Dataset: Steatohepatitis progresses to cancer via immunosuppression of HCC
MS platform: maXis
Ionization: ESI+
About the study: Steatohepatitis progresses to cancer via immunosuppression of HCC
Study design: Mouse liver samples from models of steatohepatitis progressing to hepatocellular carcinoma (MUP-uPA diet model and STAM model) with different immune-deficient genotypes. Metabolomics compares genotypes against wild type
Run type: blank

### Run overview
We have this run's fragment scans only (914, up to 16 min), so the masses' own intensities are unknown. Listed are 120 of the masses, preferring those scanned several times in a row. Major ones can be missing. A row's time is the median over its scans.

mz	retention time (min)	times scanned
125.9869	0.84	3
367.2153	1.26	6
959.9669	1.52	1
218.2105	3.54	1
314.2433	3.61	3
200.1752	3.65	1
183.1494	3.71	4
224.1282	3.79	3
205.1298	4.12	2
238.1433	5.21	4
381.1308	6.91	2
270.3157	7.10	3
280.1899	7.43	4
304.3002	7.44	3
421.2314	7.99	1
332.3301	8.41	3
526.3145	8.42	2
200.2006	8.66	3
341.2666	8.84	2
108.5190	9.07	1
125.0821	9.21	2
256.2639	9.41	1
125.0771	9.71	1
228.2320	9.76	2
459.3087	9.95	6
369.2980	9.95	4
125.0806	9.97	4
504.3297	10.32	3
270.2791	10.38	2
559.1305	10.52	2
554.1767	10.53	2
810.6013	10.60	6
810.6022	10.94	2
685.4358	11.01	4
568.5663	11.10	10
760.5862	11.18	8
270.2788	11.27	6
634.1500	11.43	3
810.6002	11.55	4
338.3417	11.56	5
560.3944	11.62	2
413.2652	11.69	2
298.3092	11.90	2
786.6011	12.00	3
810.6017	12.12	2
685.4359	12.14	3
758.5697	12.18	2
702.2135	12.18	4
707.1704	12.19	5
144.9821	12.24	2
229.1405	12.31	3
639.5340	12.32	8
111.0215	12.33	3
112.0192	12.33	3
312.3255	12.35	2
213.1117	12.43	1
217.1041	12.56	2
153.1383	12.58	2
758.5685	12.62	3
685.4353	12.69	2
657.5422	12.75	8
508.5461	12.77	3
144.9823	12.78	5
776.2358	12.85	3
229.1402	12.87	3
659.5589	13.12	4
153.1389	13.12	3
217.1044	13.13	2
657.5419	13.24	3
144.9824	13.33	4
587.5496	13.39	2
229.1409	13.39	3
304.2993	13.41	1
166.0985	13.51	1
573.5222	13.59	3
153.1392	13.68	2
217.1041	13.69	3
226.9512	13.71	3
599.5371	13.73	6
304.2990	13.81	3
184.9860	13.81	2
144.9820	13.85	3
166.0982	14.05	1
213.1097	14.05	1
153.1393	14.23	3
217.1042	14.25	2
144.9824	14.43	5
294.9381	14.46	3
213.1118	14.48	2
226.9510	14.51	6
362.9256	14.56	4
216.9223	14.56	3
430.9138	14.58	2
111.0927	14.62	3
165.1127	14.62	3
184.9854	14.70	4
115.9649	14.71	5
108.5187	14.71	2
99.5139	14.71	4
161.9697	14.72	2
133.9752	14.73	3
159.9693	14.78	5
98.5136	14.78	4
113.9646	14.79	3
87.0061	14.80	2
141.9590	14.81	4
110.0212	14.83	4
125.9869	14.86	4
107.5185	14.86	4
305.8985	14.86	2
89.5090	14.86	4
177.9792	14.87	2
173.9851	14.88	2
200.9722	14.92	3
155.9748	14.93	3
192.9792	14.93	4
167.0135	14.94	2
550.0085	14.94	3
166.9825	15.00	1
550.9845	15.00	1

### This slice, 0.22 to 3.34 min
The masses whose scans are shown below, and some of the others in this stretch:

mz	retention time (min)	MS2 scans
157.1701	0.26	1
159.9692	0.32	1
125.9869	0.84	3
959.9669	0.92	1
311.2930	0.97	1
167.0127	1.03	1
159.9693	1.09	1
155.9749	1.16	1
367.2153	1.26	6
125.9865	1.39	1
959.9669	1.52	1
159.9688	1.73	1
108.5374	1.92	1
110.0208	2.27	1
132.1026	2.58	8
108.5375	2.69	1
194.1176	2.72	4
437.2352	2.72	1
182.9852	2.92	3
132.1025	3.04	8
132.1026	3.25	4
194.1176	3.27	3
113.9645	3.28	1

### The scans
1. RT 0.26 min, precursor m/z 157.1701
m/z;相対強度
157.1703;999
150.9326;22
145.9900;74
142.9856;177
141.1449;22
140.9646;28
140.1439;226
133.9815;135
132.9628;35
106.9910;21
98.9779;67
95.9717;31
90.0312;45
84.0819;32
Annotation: Tentative composition C9H21N2+.

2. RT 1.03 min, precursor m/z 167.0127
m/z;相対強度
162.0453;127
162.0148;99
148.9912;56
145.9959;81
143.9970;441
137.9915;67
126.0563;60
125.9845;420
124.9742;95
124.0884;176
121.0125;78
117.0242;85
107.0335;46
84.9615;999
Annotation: Probably not a sample metabolite as such: manganese adduct ion, MnC6H10NO+. (p = 0.63)

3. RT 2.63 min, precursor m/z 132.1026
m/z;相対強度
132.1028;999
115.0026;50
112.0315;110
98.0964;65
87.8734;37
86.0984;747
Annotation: Tentative composition C6H14NO2+.

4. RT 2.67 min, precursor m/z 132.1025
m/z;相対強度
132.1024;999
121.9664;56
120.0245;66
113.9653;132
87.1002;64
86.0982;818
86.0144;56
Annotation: Composition C6H14NO2+; not identified further. A better scan would help confirm this.

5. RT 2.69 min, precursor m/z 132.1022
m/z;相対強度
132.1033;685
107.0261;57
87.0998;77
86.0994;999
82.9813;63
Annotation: Composition C6H14NO2+; not identified further. A better scan would help confirm this.

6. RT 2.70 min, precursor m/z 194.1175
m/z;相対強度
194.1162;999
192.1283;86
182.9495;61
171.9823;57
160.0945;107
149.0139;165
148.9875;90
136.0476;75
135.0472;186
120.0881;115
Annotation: Composition C11H16NO2+; not identified further. A better scan would help confirm this.

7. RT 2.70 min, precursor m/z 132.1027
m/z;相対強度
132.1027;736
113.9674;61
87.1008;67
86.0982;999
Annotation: Composition C6H14NO2+; not identified further. A better scan would help confirm this.

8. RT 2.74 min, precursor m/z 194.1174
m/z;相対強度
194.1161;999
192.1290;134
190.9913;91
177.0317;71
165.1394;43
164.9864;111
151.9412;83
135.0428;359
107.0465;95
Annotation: Tentative composition C11H16NO2+.

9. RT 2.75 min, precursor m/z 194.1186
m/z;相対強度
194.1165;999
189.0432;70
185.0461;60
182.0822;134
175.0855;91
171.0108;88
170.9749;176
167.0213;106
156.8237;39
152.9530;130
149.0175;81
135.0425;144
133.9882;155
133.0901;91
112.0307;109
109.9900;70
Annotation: Composition C11H16NO2+; not identified further. A better scan would help confirm this.

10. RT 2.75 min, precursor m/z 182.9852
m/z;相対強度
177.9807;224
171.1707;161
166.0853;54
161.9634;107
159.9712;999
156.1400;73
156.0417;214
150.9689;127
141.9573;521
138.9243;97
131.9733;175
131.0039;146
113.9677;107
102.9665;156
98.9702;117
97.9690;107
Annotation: Likely inorganic or metal-containing ion. (p = 0.80)

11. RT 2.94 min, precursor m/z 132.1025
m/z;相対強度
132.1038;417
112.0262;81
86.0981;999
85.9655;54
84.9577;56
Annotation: Composition C6H14NO2+; not identified further. A better scan would help confirm this.

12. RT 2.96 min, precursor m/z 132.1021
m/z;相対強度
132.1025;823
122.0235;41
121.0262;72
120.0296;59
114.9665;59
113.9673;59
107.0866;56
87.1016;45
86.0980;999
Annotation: C6H14NO2+; most likely C6H13NO2 as [M+H]+. No structure assigned. A better scan would help confirm this. (p = 0.91).
Ranked candidates for C6H13NO2 [M+H]+: Leucine, CC(C)CC(N)C(=O)O: 27%; Isoleucine, CCC(C)C(N)C(=O)O: 4%; other: 69%
Assigned peaks: m/z 132.1025 C6H14NO2+ precursor; m/z 86.0980 C5H12N+ (loss of CH2O2)

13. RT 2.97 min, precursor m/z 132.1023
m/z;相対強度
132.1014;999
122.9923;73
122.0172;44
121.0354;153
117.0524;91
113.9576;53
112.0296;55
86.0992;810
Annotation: Composition C6H14NO2+; not identified further. A better scan would help confirm this.

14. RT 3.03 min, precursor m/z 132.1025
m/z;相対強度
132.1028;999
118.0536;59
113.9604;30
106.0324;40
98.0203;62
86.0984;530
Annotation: Tentative composition C6H14NO2+.

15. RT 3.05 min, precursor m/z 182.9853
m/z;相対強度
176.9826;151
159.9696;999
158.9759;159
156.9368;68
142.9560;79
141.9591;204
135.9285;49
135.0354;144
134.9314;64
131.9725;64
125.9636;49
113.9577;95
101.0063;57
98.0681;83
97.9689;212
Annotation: Likely inorganic or metal-containing ion. (p = 0.80)

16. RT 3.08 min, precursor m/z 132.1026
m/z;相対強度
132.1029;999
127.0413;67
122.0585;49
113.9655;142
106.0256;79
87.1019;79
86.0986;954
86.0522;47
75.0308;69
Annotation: Composition C6H14NO2+; not identified further. A better scan would help confirm this.

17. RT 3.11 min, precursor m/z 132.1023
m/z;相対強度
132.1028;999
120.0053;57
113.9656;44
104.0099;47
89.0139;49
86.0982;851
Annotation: Composition C6H14NO2+; not identified further. A better scan would help confirm this.

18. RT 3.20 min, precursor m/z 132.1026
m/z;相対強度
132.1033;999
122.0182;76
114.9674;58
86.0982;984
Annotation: Tentative composition C6H14NO2+.

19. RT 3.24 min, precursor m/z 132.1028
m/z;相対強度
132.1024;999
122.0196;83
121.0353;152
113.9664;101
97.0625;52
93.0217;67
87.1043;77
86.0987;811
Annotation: Tentative composition C6H14NO2+. A better scan would help confirm this.

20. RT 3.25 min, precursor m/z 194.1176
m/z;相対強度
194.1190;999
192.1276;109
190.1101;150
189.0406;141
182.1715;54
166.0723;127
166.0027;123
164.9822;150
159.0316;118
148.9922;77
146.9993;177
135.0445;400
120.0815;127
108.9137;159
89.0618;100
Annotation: Tentative composition C11H16NO2+.

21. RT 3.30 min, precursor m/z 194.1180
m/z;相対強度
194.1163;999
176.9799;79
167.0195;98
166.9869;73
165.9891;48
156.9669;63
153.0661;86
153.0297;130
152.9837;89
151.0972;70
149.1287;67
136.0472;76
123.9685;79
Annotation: Tentative composition C11H16NO2+. A better scan would help confirm this.

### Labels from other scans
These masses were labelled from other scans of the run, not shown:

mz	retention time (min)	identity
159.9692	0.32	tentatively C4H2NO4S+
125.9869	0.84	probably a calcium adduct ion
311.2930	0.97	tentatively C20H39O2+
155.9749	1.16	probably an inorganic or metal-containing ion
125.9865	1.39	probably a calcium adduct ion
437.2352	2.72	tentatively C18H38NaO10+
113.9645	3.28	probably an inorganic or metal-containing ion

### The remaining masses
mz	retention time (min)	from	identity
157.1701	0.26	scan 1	tentatively C9H21N2+
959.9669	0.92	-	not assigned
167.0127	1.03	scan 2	probably a manganese adduct ion
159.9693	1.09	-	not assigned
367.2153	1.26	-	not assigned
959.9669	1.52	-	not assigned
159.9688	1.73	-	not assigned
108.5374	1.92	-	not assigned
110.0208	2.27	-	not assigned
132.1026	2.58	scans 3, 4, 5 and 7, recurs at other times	tentatively C6H14NO2+ (perhaps background, or a peak's tail)
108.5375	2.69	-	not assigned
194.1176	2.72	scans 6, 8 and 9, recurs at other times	probably C11H16NO2+ (perhaps background, or a peak's tail)
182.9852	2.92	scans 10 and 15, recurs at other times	probably an inorganic or metal-containing ion (perhaps background, or a peak's tail)
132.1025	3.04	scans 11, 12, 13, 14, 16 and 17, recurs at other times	probably C6H13NO2 [M+H]+ (perhaps background, or a peak's tail)
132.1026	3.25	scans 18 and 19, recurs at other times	tentatively C6H14NO2+ (perhaps background, or a peak's tail)
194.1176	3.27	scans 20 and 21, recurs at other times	tentatively C11H16NO2+ (perhaps background, or a peak's tail)